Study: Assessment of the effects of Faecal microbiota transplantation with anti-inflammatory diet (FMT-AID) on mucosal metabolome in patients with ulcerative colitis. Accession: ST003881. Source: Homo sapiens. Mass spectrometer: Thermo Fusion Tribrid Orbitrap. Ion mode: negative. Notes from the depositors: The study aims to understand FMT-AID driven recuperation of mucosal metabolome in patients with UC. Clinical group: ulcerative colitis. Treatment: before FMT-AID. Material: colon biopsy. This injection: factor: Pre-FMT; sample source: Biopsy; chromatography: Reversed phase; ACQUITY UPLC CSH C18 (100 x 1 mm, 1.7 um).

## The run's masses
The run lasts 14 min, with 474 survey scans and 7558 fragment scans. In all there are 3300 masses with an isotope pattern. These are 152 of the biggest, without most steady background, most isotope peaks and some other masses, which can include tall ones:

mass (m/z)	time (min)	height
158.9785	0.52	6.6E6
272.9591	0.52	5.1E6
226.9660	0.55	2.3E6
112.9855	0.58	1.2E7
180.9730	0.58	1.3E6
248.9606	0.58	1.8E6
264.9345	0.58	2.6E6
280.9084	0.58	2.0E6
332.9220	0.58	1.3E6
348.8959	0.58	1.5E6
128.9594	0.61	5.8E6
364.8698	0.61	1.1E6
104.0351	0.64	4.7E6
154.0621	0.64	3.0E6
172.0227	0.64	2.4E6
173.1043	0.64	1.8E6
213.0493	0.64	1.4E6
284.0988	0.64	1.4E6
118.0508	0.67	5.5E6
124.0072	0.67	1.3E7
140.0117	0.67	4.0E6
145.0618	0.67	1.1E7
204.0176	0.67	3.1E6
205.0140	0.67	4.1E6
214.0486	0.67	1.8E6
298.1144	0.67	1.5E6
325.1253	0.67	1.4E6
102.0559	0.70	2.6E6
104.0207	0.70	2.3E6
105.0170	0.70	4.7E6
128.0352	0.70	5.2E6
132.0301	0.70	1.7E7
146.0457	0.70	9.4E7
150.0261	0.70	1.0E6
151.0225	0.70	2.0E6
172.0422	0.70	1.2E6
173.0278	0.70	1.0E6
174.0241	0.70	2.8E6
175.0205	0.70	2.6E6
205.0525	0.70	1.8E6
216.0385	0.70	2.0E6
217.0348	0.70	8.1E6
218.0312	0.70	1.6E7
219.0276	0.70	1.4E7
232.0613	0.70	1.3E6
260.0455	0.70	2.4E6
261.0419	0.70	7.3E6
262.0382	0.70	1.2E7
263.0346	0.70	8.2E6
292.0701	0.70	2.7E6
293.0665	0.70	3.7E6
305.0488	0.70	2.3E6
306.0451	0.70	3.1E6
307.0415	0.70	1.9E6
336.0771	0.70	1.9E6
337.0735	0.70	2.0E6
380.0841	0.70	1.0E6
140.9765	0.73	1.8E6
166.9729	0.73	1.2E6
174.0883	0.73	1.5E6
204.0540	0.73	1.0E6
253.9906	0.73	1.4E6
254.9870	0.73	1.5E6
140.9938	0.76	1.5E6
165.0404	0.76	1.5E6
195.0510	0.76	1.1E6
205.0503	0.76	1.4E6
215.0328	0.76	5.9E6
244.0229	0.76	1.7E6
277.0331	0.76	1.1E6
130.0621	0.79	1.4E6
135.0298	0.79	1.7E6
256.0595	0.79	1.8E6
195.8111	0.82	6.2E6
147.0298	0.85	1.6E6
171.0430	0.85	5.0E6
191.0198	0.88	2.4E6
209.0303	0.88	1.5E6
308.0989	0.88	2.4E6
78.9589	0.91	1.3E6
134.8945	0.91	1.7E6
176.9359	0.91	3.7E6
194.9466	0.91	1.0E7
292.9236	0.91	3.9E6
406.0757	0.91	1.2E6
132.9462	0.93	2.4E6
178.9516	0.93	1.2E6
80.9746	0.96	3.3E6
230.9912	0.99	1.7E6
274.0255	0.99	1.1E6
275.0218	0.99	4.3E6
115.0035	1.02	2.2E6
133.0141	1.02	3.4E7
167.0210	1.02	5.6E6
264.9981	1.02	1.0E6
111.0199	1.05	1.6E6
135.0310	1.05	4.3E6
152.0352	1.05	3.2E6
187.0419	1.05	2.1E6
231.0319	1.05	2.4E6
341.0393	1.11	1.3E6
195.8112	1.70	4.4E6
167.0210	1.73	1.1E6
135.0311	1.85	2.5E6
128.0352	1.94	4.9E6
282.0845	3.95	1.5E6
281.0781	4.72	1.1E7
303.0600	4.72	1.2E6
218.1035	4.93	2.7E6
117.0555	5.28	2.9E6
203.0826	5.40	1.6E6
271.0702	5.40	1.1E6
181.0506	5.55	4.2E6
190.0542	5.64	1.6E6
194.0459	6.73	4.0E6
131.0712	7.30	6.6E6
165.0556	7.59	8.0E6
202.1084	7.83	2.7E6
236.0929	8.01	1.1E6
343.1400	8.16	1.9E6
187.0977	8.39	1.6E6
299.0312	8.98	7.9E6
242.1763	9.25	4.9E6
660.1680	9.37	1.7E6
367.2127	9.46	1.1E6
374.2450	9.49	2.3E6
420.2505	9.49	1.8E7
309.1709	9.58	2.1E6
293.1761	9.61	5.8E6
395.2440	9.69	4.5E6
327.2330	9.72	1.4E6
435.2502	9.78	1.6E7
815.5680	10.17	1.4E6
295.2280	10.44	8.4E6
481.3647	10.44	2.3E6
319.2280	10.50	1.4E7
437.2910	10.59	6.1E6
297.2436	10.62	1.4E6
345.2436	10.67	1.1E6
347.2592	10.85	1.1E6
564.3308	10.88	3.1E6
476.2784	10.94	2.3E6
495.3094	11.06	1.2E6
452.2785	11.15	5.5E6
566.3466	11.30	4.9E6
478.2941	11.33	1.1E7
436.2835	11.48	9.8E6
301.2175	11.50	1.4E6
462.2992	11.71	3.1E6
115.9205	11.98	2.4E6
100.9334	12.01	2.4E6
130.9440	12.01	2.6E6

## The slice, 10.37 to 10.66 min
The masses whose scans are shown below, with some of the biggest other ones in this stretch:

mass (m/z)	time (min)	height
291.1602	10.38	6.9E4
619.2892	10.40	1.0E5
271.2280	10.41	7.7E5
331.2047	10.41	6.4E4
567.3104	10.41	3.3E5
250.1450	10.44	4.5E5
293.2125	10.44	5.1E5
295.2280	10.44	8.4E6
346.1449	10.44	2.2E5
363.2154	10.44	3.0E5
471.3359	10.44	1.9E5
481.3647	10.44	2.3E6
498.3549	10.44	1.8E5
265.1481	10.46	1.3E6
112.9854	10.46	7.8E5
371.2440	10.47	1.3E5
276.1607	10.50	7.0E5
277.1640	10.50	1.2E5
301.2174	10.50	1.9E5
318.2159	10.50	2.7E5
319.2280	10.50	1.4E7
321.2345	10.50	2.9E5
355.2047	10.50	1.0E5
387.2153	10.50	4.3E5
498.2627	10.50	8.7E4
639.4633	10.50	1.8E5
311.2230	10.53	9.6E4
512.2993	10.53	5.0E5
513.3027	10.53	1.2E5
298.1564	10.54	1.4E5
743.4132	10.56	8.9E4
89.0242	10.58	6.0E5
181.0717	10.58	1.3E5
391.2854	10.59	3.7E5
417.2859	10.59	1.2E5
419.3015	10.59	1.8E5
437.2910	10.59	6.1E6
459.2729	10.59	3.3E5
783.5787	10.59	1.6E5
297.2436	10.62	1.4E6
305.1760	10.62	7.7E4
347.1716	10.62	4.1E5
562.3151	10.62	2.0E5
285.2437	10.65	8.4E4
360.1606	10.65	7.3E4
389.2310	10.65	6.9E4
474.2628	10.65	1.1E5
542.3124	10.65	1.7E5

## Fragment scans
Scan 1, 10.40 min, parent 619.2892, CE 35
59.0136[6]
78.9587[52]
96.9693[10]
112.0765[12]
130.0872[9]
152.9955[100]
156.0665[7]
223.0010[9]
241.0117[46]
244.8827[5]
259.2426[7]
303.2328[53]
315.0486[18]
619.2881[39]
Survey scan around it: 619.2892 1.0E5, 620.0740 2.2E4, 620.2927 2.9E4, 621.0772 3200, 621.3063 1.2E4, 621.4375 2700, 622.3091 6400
lysophosphatidylinositol; LPI 20:4; C29H49O12P; [M-H]-.
Peak assignments: 619.2881 C29H48O12P- precursor; 315.0486 C9H16O10P-; 303.2328 C20H31O2-; 259.2426 C19H31-; 241.0117 C6H10O8P-; 223.0010 C6H8O7P-; 152.9955 C3H6O5P-; 96.9693 H2O4P-; 78.9587 O3P-; 59.0136 C2H3O2-

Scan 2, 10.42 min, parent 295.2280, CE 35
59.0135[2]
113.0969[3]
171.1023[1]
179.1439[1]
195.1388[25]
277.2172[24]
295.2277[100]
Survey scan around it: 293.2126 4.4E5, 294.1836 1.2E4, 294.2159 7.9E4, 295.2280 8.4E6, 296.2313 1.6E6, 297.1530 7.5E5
Ion formula C18H31O3-; adduct and structure open. Class: Fatty Acyls.
Peak assignments: 295.2277 C18H31O3- precursor; 277.2172 C18H29O2-; 195.1388 C12H19O2-; 179.1439 C12H19O-; 171.1023 C9H15O3-; 113.0969 C7H13O-; 59.0135 C2H3O2-

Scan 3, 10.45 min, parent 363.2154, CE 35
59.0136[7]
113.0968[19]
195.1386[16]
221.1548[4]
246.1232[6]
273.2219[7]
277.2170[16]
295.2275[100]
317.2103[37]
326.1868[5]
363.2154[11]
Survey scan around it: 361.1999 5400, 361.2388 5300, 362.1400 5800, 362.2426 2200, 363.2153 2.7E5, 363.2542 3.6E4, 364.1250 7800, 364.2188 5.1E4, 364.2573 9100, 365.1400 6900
Appears at about the same time as scan 2, and together they fit one molecule, C18H32O3, as [M-H]- there and [M-H+HCOONa]- here. That would make the ion C19H32NaO5-.
Peak assignments: 363.2154 C19H32NaO5- precursor; 295.2275 C18H31O3-; 277.2170 C18H29O2-; 221.1548 C14H21O2-; 195.1386 C12H19O2-; 113.0968 C7H13O-; 59.0136 C2H3O2-

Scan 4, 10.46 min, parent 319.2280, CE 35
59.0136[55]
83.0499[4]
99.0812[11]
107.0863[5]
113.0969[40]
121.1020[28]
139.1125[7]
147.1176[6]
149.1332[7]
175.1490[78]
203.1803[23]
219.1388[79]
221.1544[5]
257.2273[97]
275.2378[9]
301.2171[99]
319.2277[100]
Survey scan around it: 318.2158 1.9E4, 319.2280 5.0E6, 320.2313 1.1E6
FA 20:4;O, C20H32O3, [M-H]- (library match). Compound class: fatty acid.
Peak assignments: 319.2277 C20H31O3- precursor; 301.2171 C20H29O2-; 275.2378 C19H31O-; 257.2273 C19H29-; 221.1544 C14H21O2-; 219.1388 C14H19O2-; 203.1803 C15H23-; 175.1490 C13H19-; 149.1332 C11H17-; 147.1176 C11H15-; 139.1125 C9H15O-; 121.1020 C9H13-; 113.0969 C7H13O-; 107.0863 C8H11-; 99.0812 C6H11O-; 83.0499 C5H7O-; 59.0136 C2H3O2-

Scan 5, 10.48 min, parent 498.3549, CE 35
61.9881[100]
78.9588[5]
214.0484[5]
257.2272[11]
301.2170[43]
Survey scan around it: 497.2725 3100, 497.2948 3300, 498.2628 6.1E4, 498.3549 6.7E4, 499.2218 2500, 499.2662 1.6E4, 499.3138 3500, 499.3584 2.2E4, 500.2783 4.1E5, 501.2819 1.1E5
Tentative formulas, best first: C26H48N3O6- 0.27.

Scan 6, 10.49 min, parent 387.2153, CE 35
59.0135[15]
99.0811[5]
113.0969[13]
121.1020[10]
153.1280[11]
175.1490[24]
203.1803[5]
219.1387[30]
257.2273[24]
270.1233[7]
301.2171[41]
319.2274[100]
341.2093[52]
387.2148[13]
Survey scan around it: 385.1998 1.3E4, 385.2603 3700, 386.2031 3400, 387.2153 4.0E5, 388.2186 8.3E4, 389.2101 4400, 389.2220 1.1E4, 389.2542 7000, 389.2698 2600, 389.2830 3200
Elutes with scan 4, and the two masses fit one molecule, C20H32O3, as [M-H]- there and [M-H+HCOONa]- here. So this ion is probably C21H32NaO5-.
Peak assignments: 387.2148 C21H32NaO5- precursor; 341.2093 C20H30NaO3-; 319.2274 C20H31O3-; 301.2171 C20H29O2-; 257.2273 C19H29-; 219.1387 C14H19O2-; 203.1803 C15H23-; 175.1490 C13H19-; 153.1280 C10H17O-; 121.1020 C9H13-; 113.0969 C7H13O-; 99.0811 C6H11O-; 59.0135 C2H3O2-

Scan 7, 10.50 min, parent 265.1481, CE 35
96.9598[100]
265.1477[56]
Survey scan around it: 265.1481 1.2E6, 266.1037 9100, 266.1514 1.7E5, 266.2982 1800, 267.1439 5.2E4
Dodecyl sulfate, CCCCCCCCCCCCOS(=O)(=O)O or a close isomer (C12H26O4S, [M-H]-). Class: Organic sulfuric acids and derivatives.
Peak assignments: 265.1477 C12H25O4S- precursor; 96.9598 HO4S-

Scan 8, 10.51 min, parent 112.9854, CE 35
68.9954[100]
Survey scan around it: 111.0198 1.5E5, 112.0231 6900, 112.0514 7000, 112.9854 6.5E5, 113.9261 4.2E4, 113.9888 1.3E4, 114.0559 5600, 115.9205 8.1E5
[M-H]- of C2HF3O2, probably Trifluoroacetic acid, O=C(O)C(F)(F)F.
Ranked candidates for C2HF3O2 [M-H]-: Trifluoroacetic acid, O=C(O)C(F)(F)F 81%; none of these 19%
Peak assignments: 68.9954 CF3-

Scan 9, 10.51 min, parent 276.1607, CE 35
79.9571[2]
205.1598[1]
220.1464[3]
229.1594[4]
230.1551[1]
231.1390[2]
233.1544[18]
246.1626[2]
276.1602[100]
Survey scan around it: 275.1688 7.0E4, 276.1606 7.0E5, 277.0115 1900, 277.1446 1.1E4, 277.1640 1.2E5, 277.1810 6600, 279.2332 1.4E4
Ion formula C16H22NO3-; adduct and structure open. Class: Benzene and substituted derivatives.
Peak assignments: 276.1602 C16H22NO3- precursor; 233.1544 C15H21O2-; 231.1390 C15H19O2-; 230.1551 C15H20NO-; 220.1464 C14H20O2-•; 205.1598 C14H21O-

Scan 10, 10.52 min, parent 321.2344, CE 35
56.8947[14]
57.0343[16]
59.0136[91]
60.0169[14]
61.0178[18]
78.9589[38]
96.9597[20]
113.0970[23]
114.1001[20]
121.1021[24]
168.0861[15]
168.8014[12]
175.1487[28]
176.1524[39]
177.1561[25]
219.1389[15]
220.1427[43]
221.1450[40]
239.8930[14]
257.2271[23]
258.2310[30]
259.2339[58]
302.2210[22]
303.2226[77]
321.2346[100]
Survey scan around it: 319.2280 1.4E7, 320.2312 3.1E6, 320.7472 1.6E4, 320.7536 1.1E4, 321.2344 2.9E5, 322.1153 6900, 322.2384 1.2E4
Losses from the precursor: H2O to 303.2226.

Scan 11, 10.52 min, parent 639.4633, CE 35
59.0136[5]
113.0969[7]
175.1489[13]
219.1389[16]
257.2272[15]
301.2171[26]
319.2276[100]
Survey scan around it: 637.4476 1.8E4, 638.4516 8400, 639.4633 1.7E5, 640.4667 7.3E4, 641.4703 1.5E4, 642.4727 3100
Elutes with scan 4, and together they fit one molecule, C20H32O3, as [M-H]- there and [2M-H]- here. The ion is then C40H63O6-.
Peak assignments: 319.2276 C20H31O3-; 301.2171 C20H29O2-; 257.2272 C19H29-; 219.1389 C14H19O2-; 175.1489 C13H19-; 113.0969 C7H13O-; 59.0136 C2H3O2-

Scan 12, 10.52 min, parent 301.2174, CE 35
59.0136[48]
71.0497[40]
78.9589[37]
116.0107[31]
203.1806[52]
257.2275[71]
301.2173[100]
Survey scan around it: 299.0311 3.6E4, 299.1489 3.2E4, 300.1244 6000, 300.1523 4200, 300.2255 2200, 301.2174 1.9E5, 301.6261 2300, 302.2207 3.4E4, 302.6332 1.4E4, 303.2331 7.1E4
Elutes with scan 4, and together they fit one molecule, C20H32O3, as [M-H]- there and [M-H-H2O]- here. So this ion is probably C20H29O2-.
Peak assignments: 301.2173 C20H29O2- precursor; 257.2275 C19H29-; 203.1806 C15H23-; 71.0497 C4H7O-; 59.0136 C2H3O2-

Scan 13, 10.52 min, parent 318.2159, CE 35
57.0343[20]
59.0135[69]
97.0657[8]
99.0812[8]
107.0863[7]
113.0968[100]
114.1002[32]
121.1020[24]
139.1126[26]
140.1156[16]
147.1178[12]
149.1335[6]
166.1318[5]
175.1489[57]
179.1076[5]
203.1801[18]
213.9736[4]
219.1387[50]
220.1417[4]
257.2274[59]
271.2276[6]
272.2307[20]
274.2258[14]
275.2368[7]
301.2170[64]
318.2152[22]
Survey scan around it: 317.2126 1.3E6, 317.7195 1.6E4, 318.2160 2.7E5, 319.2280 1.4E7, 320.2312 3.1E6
Ion formula probably C20H29O3-. What was isolated is the M+1 isotope of that ion.

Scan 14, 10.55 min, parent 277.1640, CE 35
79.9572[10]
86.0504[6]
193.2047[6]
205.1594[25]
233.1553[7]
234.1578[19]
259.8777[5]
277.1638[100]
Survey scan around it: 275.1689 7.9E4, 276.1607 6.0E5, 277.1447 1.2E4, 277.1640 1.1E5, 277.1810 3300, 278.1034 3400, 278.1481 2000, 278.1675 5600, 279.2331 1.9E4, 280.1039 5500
Ion formula probably C16H22NO3-. What was isolated is the M+1 isotope of that ion.

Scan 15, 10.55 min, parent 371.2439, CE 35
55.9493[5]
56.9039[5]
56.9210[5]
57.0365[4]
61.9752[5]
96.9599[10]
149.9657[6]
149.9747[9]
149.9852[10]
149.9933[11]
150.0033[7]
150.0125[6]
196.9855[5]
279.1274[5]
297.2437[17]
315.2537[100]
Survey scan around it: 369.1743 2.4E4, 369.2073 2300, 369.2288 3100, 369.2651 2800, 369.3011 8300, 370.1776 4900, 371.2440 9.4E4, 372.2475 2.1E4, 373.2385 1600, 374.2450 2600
Ion formula C20H35O6-; adduct and structure open. This scan alone may not settle the call.
Peak assignments: 315.2537 C18H35O4-; 297.2437 C18H33O3-

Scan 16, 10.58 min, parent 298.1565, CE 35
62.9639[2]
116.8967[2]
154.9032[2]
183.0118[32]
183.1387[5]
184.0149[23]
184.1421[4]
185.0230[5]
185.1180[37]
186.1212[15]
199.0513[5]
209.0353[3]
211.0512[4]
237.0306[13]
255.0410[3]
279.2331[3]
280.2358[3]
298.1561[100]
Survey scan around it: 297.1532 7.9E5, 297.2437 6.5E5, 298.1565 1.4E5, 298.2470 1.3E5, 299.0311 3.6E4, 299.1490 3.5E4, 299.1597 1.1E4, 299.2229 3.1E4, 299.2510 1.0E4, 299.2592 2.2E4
Ion C16H25O3S-, likely [M-H]- of C16H26O3S; structure open. Class: Benzene and substituted derivatives. What was isolated is the M+1 isotope of that ion.

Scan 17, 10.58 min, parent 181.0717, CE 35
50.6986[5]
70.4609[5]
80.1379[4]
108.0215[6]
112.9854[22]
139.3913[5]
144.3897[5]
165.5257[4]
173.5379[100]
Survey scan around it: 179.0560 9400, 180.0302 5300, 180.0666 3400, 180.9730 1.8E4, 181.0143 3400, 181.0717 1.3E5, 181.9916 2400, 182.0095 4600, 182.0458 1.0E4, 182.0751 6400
Ion formula C6H13O6-; adduct and structure open. This scan alone may not settle the call. Some main peaks are unassigned, so the spectrum may be mixed.

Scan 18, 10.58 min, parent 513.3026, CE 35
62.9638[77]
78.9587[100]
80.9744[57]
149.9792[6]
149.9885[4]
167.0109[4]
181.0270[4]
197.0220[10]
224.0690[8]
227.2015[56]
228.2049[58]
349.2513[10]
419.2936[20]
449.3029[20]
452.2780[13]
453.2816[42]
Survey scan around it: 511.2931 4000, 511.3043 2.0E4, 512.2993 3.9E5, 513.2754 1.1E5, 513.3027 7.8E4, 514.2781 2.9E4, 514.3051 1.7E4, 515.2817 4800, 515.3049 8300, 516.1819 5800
A weak lead: LPC 14:0, C22H46NO7P, [M+HCOO]-. What was isolated is the M+1 isotope of that ion. The spectrum may be mixed.

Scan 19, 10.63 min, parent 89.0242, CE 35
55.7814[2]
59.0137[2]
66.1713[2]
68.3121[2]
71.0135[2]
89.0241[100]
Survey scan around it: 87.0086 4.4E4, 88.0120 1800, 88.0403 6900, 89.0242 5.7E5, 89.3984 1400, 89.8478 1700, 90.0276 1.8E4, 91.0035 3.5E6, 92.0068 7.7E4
Tentatively Glyceraldehyde, O=CC(O)CO or a related isomer (C3H6O3, [M-H]-).

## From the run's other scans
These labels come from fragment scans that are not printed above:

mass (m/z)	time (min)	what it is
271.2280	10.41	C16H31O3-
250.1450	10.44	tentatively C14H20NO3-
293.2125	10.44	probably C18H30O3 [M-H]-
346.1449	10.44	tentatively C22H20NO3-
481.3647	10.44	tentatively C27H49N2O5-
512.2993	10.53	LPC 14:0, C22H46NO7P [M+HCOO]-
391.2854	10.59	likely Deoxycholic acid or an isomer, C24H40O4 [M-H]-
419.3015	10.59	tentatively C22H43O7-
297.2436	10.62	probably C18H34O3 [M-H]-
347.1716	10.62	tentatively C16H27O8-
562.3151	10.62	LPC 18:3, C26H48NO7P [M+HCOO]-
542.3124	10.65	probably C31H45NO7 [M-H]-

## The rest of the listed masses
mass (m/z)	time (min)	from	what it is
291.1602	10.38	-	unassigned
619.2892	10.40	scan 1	LPI 20:4, C29H49O12P [M-H]-
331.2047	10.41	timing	probably [M+Cl]- of the molecule that gives 295.2280 (C18H32O3)
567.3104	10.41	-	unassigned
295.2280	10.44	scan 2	C18H31O3-, which with 331.2047 and 363.2154 fits [M-H]- of C18H32O3
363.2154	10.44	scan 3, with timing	probably [M-H+HCOONa]- of the molecule that gives 295.2280 (C18H32O3)
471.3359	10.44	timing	probably [M+Cl]- of the molecule that gives 481.3647 (tentatively C26H48N2O3)
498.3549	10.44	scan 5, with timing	probably [M+NO3]- of the molecule that gives 481.3647 (tentatively C26H48N2O3)
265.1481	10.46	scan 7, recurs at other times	Dodecyl sulfate or an isomer, C12H26O4S [M-H]-, usually a lab contaminant (perhaps background, or a peak's tail)
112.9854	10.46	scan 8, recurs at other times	likely Trifluoroacetic acid, C2HF3O2 [M-H]-, usually a lab contaminant (perhaps background, or a peak's tail)
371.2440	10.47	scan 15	probably C20H35O6-
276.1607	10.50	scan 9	C16H22NO3-
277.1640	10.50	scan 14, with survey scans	probably an isotope peak of 276.1607
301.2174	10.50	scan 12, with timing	probably [M-H-H2O]- of the molecule that gives 319.2280 (putatively FA 20:4;O)
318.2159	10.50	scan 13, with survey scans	probably an isotope peak of 317.2126
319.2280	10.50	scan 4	putatively FA 20:4;O, C20H32O3 [M-H]-
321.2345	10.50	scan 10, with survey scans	probably an isotope peak of 319.2280
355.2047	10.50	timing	probably [M+Cl]- of the molecule that gives 319.2280 (putatively FA 20:4;O)
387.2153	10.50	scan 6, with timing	probably [M-H+HCOONa]- of the molecule that gives 319.2280 (putatively FA 20:4;O)
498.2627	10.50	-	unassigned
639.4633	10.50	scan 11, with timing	probably [2M-H]- of the molecule that gives 319.2280 (putatively FA 20:4;O)
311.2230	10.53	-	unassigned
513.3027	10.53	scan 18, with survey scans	probably an isotope peak of 512.2993
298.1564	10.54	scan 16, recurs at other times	perhaps an isotope peak of C16H25O3S- (perhaps background, or a peak's tail)
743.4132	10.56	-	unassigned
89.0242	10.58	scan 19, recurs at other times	tentatively Glyceraldehyde or an isomer, C3H6O3 [M-H]- (perhaps background, or a peak's tail)
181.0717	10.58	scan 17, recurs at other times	probably C6H13O6- (the spectrum may be mixed) (perhaps background, or a peak's tail)
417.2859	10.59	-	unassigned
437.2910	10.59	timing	probably [M+HCOO]- of the molecule that gives 391.2854 (likely Deoxycholic acid or an isomer)
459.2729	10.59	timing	probably [M-H+HCOONa]- of the molecule that gives 391.2854 (likely Deoxycholic acid or an isomer)
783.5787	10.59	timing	probably [2M-H]- of the molecule that gives 391.2854 (likely Deoxycholic acid or an isomer)
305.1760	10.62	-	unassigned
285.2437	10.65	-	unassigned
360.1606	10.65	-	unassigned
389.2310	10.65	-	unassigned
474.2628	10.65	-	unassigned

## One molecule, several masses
- At 10.44 min, 3 masses probably come from one molecule, C18H32O3: 295.2280 [M-H]-, 331.2047 [M+Cl]- and 363.2154 [M-H+HCOONa]-.
- At 10.44 min, 3 masses probably come from one molecule, C26H48N2O3: 481.3647 [M+HCOO]-, 471.3359 [M+Cl]- and 498.3549 [M+NO3]-.
- At 10.50 min, 5 masses probably come from one molecule, putatively FA 20:4;O (C20H32O3): 319.2280 [M-H]-, 355.2047 [M+Cl]-, 387.2153 [M-H+HCOONa]-, 301.2174 [M-H-H2O]- and 639.4633 [2M-H]-.
- At 10.59 min, 4 masses probably come from one molecule, likely Deoxycholic acid or an isomer (C24H40O4): 391.2854 [M-H]-, 437.2910 [M+HCOO]-, 459.2729 [M-H+HCOONa]- and 783.5787 [2M-H]-.